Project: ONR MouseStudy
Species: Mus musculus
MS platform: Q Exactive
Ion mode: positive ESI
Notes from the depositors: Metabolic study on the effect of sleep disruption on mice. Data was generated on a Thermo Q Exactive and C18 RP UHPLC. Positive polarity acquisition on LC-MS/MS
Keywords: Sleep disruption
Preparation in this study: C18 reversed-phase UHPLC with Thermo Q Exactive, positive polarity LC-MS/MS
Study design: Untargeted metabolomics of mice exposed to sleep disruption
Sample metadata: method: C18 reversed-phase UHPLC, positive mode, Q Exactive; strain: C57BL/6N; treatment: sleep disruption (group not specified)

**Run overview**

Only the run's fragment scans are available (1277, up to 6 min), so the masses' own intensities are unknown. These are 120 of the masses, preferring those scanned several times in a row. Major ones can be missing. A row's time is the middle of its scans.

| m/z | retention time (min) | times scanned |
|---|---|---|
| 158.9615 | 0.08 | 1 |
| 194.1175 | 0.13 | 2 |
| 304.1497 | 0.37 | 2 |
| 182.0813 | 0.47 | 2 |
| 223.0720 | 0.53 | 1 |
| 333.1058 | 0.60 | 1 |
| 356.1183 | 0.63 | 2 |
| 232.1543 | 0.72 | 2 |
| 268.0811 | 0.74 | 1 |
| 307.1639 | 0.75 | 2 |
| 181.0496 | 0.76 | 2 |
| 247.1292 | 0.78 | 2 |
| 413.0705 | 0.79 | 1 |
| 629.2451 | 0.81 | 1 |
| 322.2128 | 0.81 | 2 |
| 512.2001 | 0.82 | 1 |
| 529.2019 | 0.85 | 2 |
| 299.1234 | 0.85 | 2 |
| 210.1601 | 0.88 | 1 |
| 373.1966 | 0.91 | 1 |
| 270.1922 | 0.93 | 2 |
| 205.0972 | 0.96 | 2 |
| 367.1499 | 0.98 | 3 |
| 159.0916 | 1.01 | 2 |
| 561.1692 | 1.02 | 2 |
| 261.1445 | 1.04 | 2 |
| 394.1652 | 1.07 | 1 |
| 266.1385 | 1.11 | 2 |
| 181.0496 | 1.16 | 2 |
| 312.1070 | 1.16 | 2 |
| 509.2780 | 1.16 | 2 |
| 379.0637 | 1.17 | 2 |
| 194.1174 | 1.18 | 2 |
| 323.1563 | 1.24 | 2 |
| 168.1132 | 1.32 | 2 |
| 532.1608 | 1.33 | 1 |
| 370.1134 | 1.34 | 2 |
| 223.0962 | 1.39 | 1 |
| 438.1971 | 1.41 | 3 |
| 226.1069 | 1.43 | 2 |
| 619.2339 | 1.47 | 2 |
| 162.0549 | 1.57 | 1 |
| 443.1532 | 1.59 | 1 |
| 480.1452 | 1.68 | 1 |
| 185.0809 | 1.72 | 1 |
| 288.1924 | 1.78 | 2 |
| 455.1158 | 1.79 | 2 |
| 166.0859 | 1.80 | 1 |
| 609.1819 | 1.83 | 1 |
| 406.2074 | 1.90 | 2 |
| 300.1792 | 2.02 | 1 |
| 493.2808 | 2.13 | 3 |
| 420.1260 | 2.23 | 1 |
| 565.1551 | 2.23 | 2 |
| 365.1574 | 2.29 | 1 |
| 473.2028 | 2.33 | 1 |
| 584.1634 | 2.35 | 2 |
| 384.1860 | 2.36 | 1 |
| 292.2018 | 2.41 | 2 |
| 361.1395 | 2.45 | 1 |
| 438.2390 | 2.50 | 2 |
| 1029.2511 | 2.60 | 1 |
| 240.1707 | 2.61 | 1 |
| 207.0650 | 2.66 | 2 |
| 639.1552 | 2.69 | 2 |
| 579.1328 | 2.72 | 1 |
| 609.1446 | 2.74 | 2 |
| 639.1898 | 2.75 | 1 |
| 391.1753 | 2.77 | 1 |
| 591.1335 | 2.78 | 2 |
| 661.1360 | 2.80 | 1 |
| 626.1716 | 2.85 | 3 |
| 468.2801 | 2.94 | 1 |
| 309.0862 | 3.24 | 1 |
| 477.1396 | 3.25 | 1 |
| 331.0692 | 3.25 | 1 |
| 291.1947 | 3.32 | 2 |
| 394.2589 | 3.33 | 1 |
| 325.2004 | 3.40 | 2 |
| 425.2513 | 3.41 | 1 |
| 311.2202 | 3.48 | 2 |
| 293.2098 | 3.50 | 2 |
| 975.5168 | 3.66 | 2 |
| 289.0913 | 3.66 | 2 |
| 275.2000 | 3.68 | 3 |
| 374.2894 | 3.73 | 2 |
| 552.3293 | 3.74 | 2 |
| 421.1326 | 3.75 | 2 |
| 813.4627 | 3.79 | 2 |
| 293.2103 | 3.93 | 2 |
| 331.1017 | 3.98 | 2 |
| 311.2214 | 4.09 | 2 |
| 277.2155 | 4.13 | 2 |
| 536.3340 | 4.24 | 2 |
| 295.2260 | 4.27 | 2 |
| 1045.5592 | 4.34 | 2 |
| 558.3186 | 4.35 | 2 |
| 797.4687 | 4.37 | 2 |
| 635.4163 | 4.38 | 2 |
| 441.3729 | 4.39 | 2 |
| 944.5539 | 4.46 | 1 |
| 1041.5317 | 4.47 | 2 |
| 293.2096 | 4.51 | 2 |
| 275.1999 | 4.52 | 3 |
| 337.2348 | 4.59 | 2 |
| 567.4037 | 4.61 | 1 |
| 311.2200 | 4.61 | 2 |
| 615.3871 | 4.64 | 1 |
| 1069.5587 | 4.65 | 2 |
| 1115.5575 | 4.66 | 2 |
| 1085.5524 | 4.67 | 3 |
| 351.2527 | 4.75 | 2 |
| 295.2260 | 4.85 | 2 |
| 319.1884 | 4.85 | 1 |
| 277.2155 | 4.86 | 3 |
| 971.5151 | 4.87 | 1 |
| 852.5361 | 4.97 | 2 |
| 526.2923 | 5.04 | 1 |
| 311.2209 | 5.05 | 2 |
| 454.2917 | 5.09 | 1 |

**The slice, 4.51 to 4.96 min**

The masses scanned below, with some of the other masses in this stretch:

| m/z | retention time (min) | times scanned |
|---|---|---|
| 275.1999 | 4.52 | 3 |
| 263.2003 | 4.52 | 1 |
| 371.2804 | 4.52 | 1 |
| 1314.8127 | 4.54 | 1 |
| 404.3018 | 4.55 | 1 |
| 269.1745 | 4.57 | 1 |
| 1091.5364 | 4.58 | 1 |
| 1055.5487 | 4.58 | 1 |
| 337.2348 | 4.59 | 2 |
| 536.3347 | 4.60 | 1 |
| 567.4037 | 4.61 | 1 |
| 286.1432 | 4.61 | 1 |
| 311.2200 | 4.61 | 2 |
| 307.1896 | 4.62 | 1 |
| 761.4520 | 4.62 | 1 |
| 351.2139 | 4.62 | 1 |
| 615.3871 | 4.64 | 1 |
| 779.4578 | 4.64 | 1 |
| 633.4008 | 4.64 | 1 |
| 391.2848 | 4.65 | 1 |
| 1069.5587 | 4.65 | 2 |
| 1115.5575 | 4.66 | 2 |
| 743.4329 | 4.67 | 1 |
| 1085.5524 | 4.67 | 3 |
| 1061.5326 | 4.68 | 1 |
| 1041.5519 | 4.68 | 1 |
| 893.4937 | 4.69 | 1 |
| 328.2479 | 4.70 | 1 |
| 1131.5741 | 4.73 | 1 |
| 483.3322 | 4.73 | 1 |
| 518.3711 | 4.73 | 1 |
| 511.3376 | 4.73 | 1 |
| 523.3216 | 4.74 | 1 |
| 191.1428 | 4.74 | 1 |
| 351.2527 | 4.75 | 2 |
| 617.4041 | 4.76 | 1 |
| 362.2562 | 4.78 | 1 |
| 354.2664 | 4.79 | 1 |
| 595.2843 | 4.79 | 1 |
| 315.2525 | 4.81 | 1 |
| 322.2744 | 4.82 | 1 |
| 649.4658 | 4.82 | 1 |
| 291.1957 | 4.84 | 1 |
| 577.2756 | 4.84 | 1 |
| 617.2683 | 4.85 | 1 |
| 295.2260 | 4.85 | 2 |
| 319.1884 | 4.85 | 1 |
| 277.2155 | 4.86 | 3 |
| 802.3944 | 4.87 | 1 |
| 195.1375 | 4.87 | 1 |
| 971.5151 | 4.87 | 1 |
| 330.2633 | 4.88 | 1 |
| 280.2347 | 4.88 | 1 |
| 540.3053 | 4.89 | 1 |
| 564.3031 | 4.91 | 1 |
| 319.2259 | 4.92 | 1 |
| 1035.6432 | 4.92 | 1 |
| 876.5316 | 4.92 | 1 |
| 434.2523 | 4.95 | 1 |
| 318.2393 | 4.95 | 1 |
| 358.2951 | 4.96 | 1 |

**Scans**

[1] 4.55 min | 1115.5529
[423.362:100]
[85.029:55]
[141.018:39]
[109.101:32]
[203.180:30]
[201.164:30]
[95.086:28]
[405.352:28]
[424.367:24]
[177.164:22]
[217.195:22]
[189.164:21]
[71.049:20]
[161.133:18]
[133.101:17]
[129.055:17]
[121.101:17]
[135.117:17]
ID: Low-mass fragments fit 161.133 C12H17+, 135.117 C10H15+, 133.101 C10H13+, 121.101 C9H13+, 109.101 C8H13+, 95.086 C7H11+, 85.029 C4H5O2+, 71.049 C4H7O+. No confident formula. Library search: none.

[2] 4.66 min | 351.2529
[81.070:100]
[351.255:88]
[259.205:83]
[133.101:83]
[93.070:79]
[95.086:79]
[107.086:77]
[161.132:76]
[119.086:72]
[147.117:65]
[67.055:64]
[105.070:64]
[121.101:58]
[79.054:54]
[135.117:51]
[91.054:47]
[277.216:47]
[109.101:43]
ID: Ion C21H35O4+, likely [M+H]+ of C21H34O4; structure open. (p = 0.92).
Peak formulas, by exact mass:
- 67.055: C5H7+
- 79.054: C6H7+
- 81.070: C6H9+
- 91.054: C7H7+
- 93.070: C7H9+
- 95.086: C7H11+
- 105.070: C8H9+
- 107.086: C8H11+
- 109.101: C8H13+
- 119.086: C9H11+
- 121.101: C9H13+
- 133.101: C10H13+
- 135.117: C10H15+
- 147.117: C11H15+
- 161.132: C12H17+ (C9H18O4 lost)
- 259.205: C18H27O+ (C3H8O3 lost)
- 277.216: C18H29O2+ (C3H6O2 lost)
- 351.255: C21H35O4+ precursor

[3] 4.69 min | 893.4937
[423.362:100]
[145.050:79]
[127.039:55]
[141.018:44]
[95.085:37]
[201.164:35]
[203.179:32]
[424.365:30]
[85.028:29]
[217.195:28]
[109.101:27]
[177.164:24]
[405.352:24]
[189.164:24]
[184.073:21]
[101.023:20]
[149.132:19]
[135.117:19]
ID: Ion formula probably C47H73O16+. (p = 0.72).
Peak formulas, by exact mass:
- 85.028: C4H5O2+
- 95.085: C7H11+
- 101.023: C4H5O3+
- 109.101: C8H13+
- 127.039: C6H7O3+
- 135.117: C10H15+
- 141.018: C6H5O4+
- 145.050: C6H9O4+
- 149.132: C11H17+
- 177.164: C13H21+
- 189.164: C14H21+
- 201.164: C15H21+
- 203.179: C15H23+
- 217.195: C16H25+
- 405.352: C30H45+
- 423.362: C30H47O+

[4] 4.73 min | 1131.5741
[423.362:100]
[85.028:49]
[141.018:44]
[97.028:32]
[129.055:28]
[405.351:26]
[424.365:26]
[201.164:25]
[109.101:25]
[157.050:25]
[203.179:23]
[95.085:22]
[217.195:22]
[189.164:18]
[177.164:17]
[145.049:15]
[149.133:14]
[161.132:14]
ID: Low-mass fragments fit 161.132 C12H17+, 149.133 C11H17+, 109.101 C8H13+, 95.085 C7H11+, 85.028 C4H5O2+. No confident formula. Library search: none.

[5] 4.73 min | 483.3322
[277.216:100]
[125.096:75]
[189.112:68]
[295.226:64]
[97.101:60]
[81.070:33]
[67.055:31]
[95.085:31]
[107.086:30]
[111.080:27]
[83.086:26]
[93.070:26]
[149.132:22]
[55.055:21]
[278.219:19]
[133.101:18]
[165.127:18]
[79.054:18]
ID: Ion formula probably C27H47O7+. This spectrum alone may not be enough to confirm it. (p = 0.60).
Peak formulas, by exact mass:
- 55.055: C4H7+
- 67.055: C5H7+
- 79.054: C6H7+
- 81.070: C6H9+
- 83.086: C6H11+
- 93.070: C7H9+
- 95.085: C7H11+
- 97.101: C7H13+
- 107.086: C8H11+
- 111.080: C7H11O+
- 125.096: C8H13O+
- 133.101: C10H13+
- 149.132: C11H17+
- 165.127: C11H17O+
- 189.112: C9H17O4+
- 277.216: C18H29O2+
- 295.226: C18H31O3+ (C9H16O4 lost)

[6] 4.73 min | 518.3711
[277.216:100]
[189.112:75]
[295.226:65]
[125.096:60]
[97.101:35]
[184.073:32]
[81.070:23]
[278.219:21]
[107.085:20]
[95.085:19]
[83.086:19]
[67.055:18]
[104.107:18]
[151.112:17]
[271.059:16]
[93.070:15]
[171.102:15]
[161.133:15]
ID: Low-mass fragments fit 161.133 C12H17+, 107.085 C8H11+, 104.107 C5H14NO+, 97.101 C7H13+, 95.085 C7H11+, 93.070 C7H9+, 83.086 C6H11+, 81.070 C6H9+, 67.055 C5H7+. No confident formula. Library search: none.

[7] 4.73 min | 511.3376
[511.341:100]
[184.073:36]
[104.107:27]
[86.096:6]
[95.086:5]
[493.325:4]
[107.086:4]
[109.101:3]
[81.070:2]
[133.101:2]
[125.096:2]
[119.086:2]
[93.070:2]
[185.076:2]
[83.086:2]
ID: Losses from the precursor: H2O to 493.325. Low-mass fragments fit 133.101 C10H13+, 119.086 C9H11+, 109.101 C8H13+, 107.086 C8H11+, 104.107 C5H14NO+, 95.086 C7H11+, 86.096 C5H12N+, 81.070 C6H9+. No confident formula. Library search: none.

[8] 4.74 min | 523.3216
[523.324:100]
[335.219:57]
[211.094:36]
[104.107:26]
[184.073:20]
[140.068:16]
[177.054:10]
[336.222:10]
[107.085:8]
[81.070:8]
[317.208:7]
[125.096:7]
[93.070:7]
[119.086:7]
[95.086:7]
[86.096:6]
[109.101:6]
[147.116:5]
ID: Low-mass fragments fit 147.116 C11H15+, 119.086 C9H11+, 109.101 C8H13+, 107.085 C8H11+, 104.107 C5H14NO+, 95.086 C7H11+, 93.070 C7H9+, 86.096 C5H12N+, 81.070 C6H9+. No confident formula. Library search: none.

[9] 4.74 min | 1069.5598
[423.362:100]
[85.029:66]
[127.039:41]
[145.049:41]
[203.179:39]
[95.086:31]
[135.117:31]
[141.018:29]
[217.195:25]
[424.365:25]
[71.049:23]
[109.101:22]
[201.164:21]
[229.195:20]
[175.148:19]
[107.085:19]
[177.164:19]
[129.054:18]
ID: [M+H]+ of C54H84O21; probably Soyasaponin bg, CC1=C(O)C(=O)CC(OC2CC(C)(C)CC3C4=CCC5C6(C)CCC(OC7OC(C(=O)O)C(O)C(O)C7OC7OC(CO)C(O)C(O)C7OC7OC(C)C(O)C(O)C7O)C(C)(CO)C6CCC5(C)C4(C)CCC23C)O1 or a near isomer. (p = 0.89).
Ranked candidates:
- Soyasaponin bg, CC1=C(O)C(=O)CC(OC2CC(C)(C)CC3C4=CCC5C6(C)CCC(OC7OC(C(=O)O)C(O)C(O)C7OC7OC(CO)C(O)C(O)C7OC7OC(C)C(O)C(O)C7O)C(C)(CO)C6CCC5(C)C4(C)CCC23C)O1 as [M+H]+ (0.21)
- Primulic acid, CC1OC(OC2C(OC3CCC4(C)C(CCC5(C)C4CC=C4C6CC(C)(C)CCC6(CO)C(O)CC45C)C3(C)C)OC(C(=O)O)C(OC3OC(COC4OC(CO)C(O)C(O)C4O)C(O)C(O)C3O)C2O)C(O)C(O)C1O as [M+H-2H2O]+ (0.03)
- none of these (0.76)
Peak formulas, by exact mass:
- 71.049: C4H7O+
- 85.029: C4H5O2+
- 95.086: C7H11+
- 107.085: C8H11+
- 109.101: C8H13+
- 127.039: C6H7O3+
- 129.054: C6H9O3+
- 135.117: C10H15+
- 141.018: C6H5O4+
- 145.049: C6H9O4+
- 175.148: C13H19+
- 177.164: C13H21+
- 201.164: C15H21+
- 203.179: C15H23+
- 217.195: C16H25+
- 229.195: C17H25+
- 423.362: C30H47O+

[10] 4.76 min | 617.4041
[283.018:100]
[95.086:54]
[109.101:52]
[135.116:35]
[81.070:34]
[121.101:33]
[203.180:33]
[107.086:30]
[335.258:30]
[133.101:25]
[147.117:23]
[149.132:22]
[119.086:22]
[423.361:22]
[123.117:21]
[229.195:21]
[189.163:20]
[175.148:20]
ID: Composition C36H57O8+; not identified further. (p = 1.00).
Ranked candidates for C36H58O9 [M+H-H2O]+:
- soyasapogenol B 3-O-beta-glucuronide, CC1(C)CC(O)C2(C)CCC3(C)C(=CCC4C5(C)CCC(OC6OC(C(=O)O)C(O)C(O)C6O)C(C)(CO)C5CCC43C)C2C1 (0.21)
- none of these (0.79)
Peak formulas, by exact mass:
- 81.070: C6H9+
- 95.086: C7H11+
- 107.086: C8H11+
- 109.101: C8H13+
- 119.086: C9H11+
- 121.101: C9H13+
- 123.117: C9H15+
- 133.101: C10H13+
- 135.116: C10H15+
- 147.117: C11H15+
- 149.132: C11H17+
- 175.148: C13H19+
- 189.163: C14H21+
- 203.180: C15H23+
- 229.195: C17H25+
- 335.258: C21H35O3+
- 423.361: C30H47O+ (C6H10O7 lost)

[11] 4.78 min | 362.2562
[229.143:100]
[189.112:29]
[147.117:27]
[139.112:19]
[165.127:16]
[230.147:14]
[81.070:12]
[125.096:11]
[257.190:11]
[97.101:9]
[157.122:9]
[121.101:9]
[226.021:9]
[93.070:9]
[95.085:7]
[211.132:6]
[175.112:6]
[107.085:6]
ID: Ion C18H36NO6+, likely [M+NH4]+ of C18H32O6; structure open. (p = 0.76).
Peak formulas, by exact mass:
- 81.070: C6H9+
- 93.070: C7H9+
- 95.085: C7H11+
- 97.101: C7H13+
- 107.085: C8H11+
- 121.101: C9H13+
- 125.096: C8H13O+
- 139.112: C9H15O+
- 147.117: C11H15+
- 157.122: C9H17O2+
- 165.127: C11H17O+
- 175.112: C12H15O+
- 189.112: C9H17O4+ (C9H19NO2 lost)
- 229.143: C12H21O4+ (C6H15NO2 lost)

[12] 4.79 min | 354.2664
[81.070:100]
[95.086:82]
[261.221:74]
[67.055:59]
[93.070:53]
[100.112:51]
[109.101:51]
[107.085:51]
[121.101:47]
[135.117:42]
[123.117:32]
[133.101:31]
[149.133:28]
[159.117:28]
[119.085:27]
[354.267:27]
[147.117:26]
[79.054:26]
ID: Ion C20H36NO4+, likely [M+H]+ of C20H35NO4; structure open. (p = 0.75).
Peak formulas, by exact mass:
- 67.055: C5H7+
- 79.054: C6H7+
- 81.070: C6H9+
- 93.070: C7H9+
- 95.086: C7H11+
- 100.112: C6H14N+
- 107.085: C8H11+
- 109.101: C8H13+
- 119.085: C9H11+
- 121.101: C9H13+
- 123.117: C9H15+
- 133.101: C10H13+
- 135.117: C10H15+
- 147.117: C11H15+
- 149.133: C11H17+
- 159.117: C12H15+
- 261.221: C18H29O+ (C2H7NO3 lost)
- 354.267: C20H36NO4+ precursor

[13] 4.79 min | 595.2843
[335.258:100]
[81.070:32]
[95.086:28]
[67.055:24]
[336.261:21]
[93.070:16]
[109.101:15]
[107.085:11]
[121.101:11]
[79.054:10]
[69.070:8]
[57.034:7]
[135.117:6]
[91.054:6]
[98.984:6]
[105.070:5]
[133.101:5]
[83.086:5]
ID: A weak lead: LPI 18:3, C27H47O12P, [M+H]+. (p = 0.63).
Peak formulas, by exact mass:
- 57.034: C3H5O+
- 67.055: C5H7+
- 69.070: C5H9+
- 79.054: C6H7+
- 81.070: C6H9+
- 83.086: C6H11+
- 91.054: C7H7+
- 93.070: C7H9+
- 95.086: C7H11+
- 98.984: H4O4P+
- 105.070: C8H9+
- 107.085: C8H11+
- 109.101: C8H13+
- 121.101: C9H13+
- 133.101: C10H13+
- 135.117: C10H15+
- 335.258: C21H35O3+

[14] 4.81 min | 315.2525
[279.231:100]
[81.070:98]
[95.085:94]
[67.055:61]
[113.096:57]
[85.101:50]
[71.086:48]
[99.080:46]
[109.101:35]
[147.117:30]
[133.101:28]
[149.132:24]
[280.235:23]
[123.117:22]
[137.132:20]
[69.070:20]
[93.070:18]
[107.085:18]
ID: Ion C18H35O4+, likely [M+H]+ of C18H34O4; structure open. (p = 0.93). Likely class: Fatty Acyls.
Peak formulas, by exact mass:
- 67.055: C5H7+
- 69.070: C5H9+
- 71.086: C5H11+
- 81.070: C6H9+
- 85.101: C6H13+
- 93.070: C7H9+
- 95.085: C7H11+
- 99.080: C6H11O+
- 107.085: C8H11+
- 109.101: C8H13+
- 113.096: C7H13O+
- 123.117: C9H15+ (C9H20O4 lost)
- 133.101: C10H13+
- 137.132: C10H17+ (C8H18O4 lost)
- 147.117: C11H15+
- 149.132: C11H17+
- 279.231: C18H31O2+ (2 H2O lost)

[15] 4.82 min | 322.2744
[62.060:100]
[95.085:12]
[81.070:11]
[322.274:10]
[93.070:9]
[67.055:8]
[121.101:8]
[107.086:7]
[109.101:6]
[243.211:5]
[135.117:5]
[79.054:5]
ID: A weak lead: NAE 18:3, C20H35NO2, [M+H]+. (p = 0.97).
Peak formulas, by exact mass:
- 62.060: C2H8NO+
- 67.055: C5H7+
- 79.054: C6H7+
- 81.070: C6H9+
- 93.070: C7H9+
- 95.085: C7H11+
- 107.086: C8H11+
- 109.101: C8H13+
- 121.101: C9H13+
- 135.117: C10H15+ (C10H21NO2 lost)
- 243.211: C18H27+
- 322.274: C20H36NO2+ precursor

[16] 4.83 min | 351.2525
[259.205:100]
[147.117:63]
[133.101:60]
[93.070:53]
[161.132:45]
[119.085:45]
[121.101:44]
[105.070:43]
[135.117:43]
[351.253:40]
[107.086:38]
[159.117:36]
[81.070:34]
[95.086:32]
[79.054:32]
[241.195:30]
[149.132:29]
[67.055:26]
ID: Ion C21H35O4+, likely [M+H]+ of C21H34O4; structure open. (p = 0.93).
Peak formulas, by exact mass:
- 67.055: C5H7+
- 79.054: C6H7+
- 81.070: C6H9+
- 93.070: C7H9+
- 95.086: C7H11+
- 105.070: C8H9+
- 107.086: C8H11+
- 119.085: C9H11+
- 121.101: C9H13+
- 133.101: C10H13+
- 135.117: C10H15+
- 147.117: C11H15+
- 149.132: C11H17+
- 159.117: C12H15+ (C9H20O4 lost)
- 161.132: C12H17+ (C9H18O4 lost)
- 241.195: C18H25+
- 259.205: C18H27O+ (C3H8O3 lost)
- 351.253: C21H35O4+ precursor

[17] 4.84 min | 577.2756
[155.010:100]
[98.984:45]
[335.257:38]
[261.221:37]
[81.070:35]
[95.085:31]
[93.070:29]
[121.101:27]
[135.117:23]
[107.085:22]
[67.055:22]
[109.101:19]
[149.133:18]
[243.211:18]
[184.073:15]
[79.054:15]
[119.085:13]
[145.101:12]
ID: Comes out with scan 13, and the two masses fit one molecule, C27H47O12P, as [M+H]+ there and [M+H-H2O]+ here. So this ion is probably C27H46O11P+.
Peak formulas, by exact mass:
- 67.055: C5H7+
- 79.054: C6H7+
- 81.070: C6H9+
- 93.070: C7H9+
- 95.085: C7H11+
- 98.984: H4O4P+
- 107.085: C8H11+
- 109.101: C8H13+
- 119.085: C9H11+
- 121.101: C9H13+
- 135.117: C10H15+
- 145.101: C11H13+
- 149.133: C11H17+
- 155.010: C3H8O5P+
- 243.211: C18H27+
- 261.221: C18H29O+
- 335.257: C21H35O3+

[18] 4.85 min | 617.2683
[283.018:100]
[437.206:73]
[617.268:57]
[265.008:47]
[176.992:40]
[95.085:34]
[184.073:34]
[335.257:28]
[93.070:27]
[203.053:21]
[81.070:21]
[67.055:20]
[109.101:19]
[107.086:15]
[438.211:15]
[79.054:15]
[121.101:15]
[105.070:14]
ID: Elutes with scan 13, and the two masses fit one molecule, C27H47O12P, as [M+H]+ there and [M+Na]+ here. Without that clue: Losses from the precursor: C6H12O6 to 437.206. Low-mass fragments fit 121.101 C9H13+, 109.101 C8H13+, 107.086 C8H11+, 105.070 C8H9+, 95.085 C7H11+, 93.070 C7H9+, 81.070 C6H9+, 79.054 C6H7+, 67.055 C5H7+. No confident formula. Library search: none.

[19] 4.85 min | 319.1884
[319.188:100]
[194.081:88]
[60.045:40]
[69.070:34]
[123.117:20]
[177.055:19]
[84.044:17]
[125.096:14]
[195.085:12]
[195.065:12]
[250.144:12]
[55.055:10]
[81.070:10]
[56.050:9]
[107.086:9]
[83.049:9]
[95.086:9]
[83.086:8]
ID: Ion formula probably C17H28NaO4+. This spectrum alone may not be enough to confirm it.

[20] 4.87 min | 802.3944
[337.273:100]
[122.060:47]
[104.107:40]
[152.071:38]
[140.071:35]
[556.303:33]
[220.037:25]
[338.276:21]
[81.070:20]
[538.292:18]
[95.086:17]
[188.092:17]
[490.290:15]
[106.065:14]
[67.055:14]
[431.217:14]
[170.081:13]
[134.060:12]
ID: Low-mass fragments fit 106.065 C7H8N+, 104.107 C5H14NO+, 95.086 C7H11+, 81.070 C6H9+, 67.055 C5H7+. No confident formula. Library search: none.

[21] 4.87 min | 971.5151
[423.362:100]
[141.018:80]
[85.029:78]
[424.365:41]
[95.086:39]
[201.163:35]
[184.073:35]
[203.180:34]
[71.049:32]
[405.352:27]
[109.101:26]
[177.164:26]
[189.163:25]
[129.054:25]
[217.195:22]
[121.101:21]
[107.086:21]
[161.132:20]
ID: Low-mass fragments fit 161.132 C12H17+, 121.101 C9H13+, 109.101 C8H13+, 107.086 C8H11+, 95.086 C7H11+, 85.029 C4H5O2+, 71.049 C4H7O+. No confident formula. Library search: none.

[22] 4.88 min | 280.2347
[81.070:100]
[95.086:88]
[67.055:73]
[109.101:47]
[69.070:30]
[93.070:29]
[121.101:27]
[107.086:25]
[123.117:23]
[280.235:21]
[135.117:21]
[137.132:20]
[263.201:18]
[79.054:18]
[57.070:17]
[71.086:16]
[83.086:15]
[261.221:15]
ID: Ion formula probably C18H31O2+. The selected precursor is its M+1 isotope peak. (p = 0.79)

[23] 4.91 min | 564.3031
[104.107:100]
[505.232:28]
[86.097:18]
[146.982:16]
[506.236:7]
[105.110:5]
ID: A weak lead: LPC 20:5, C28H48NO7P, [M+Na]+. (p = 0.51).
Peak formulas, by exact mass:
- 86.097: C5H12N+
- 104.107: C5H14NO+
- 146.982: C2H5NaO4P+
- 505.232: C25H39NaO7P+ (C3H9N lost)

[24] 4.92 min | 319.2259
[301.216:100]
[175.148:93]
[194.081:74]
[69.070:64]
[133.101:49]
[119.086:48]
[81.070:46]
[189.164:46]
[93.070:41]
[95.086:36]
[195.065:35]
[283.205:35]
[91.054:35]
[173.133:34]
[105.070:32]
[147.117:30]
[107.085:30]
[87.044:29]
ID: Losses from the precursor: H2O to 301.216, 2 H2O to 283.205. Low-mass fragments fit 173.133 C13H17+, 147.117 C11H15+, 133.101 C10H13+, 119.086 C9H11+, 107.085 C8H11+, 105.070 C8H9+, 95.086 C7H11+, 93.070 C7H9+, 91.054 C7H7+, 87.044 C4H7O2+, 81.070 C6H9+, 69.070 C5H9+. No confident formula. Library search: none.

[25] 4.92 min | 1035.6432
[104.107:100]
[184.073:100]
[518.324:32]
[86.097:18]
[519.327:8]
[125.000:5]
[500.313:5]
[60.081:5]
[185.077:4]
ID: Likely the lipid LPC 18:3 (C26H48NO7P, [2M+H]+). This ion alone may not settle the call. (p = 0.78).
Peak formulas, by exact mass:
- 60.081: C3H10N+
- 86.097: C5H12N+
- 104.107: C5H14NO+
- 125.000: C2H6O4P+
- 184.073: C5H15NO4P+

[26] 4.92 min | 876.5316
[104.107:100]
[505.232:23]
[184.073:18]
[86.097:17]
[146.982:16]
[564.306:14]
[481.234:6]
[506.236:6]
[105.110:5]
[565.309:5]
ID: Low-mass fragments fit 104.107 C5H14NO+, 86.097 C5H12N+. No confident formula. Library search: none.

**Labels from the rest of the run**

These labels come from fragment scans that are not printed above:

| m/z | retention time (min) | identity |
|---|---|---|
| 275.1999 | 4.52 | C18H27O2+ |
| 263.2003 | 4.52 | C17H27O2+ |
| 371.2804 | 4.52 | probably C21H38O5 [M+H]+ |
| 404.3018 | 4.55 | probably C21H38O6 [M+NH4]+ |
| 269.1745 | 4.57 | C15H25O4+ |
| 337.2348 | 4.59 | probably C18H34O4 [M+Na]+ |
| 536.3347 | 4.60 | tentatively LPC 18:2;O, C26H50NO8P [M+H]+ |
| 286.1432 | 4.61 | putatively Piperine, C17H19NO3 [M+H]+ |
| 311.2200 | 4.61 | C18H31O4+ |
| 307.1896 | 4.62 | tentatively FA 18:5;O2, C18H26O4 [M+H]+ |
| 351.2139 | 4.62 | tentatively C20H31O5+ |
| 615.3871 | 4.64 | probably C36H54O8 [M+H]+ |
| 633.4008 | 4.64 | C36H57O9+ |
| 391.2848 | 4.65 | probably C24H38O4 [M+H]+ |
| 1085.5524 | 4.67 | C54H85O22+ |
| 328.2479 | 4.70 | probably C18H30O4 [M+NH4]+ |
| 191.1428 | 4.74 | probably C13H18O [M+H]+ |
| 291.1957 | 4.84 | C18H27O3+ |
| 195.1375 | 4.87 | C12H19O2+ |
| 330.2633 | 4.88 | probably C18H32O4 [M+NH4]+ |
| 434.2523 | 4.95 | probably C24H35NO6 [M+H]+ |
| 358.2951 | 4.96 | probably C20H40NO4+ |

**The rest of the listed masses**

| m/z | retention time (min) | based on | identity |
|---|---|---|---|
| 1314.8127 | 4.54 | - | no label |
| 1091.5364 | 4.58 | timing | probably [M+Na]+ of the molecule that gives 1069.5587 (likely Soyasaponin bg or an isomer) |
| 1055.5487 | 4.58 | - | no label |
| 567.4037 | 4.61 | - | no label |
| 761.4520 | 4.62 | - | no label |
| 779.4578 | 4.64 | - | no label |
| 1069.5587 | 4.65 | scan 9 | likely Soyasaponin bg or an isomer, C54H84O21 [M+H]+ |
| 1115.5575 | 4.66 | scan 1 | no label |
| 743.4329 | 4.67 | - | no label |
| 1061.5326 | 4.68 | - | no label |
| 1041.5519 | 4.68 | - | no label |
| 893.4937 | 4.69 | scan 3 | tentatively C47H73O16+ |
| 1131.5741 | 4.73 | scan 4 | no label |
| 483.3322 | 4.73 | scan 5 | tentatively C27H47O7+ |
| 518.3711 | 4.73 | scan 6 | no label |
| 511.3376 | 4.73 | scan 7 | no label |
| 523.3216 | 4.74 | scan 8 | no label |
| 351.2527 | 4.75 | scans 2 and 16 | probably C21H34O4 [M+H]+ |
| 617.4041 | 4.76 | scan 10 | C36H57O8+ |
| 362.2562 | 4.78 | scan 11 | probably C18H32O6 [M+NH4]+ |
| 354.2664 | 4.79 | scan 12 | probably C20H35NO4 [M+H]+ |
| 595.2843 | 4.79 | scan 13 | tentatively LPI 18:3, C27H47O12P [M+H]+ |
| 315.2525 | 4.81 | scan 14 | probably C18H34O4 [M+H]+ |
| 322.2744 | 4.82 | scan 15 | tentatively NAE 18:3, C20H35NO2 [M+H]+ |
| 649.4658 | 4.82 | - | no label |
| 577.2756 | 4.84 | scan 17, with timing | probably [M+H-H2O]+ of the molecule that gives 595.2843 (tentatively LPI 18:3) |
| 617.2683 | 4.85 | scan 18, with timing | probably [M+Na]+ of the molecule that gives 595.2843 (tentatively LPI 18:3) |
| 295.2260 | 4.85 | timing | probably [M+H-H2O]+ of the molecule that gives 330.2633 (C18H32O4) |
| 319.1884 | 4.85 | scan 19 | tentatively C17H28NaO4+ |
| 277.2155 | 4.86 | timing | probably [M+H-2H2O]+ of the molecule that gives 330.2633 (C18H32O4) |
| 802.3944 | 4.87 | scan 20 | no label |
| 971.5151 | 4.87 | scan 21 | no label |
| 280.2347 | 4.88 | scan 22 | perhaps an isotope peak of C18H31O2+ |
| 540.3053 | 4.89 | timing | probably [M+Na]+ of the molecule that gives 1035.6432 (likely LPC 18:3) |
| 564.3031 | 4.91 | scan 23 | tentatively LPC 20:5, C28H48NO7P [M+Na]+ |
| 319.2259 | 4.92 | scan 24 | no label |
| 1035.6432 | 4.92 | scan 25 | likely LPC 18:3, C26H48NO7P [2M+H]+ |
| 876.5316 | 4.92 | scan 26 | no label |
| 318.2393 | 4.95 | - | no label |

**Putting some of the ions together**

- At 4.65 min, 2 masses probably come from one molecule, likely Soyasaponin bg or an isomer (C54H84O21): 1069.5587 [M+H]+ and 1091.5364 [M+Na]+.
- At 4.79 min, 3 masses probably come from one molecule, tentatively LPI 18:3 (C27H47O12P): 595.2843 [M+H]+, 617.2683 [M+Na]+ and 577.2756 [M+H-H2O]+.
- At 4.88 min, 3 masses probably come from one molecule, C18H32O4: 330.2633 [M+NH4]+, 295.2260 [M+H-H2O]+ and 277.2155 [M+H-2H2O]+.
- At 4.92 min, 2 masses probably come from one molecule, likely LPC 18:3 (C26H48NO7P): 1035.6432 [2M+H]+ and 540.3053 [M+Na]+.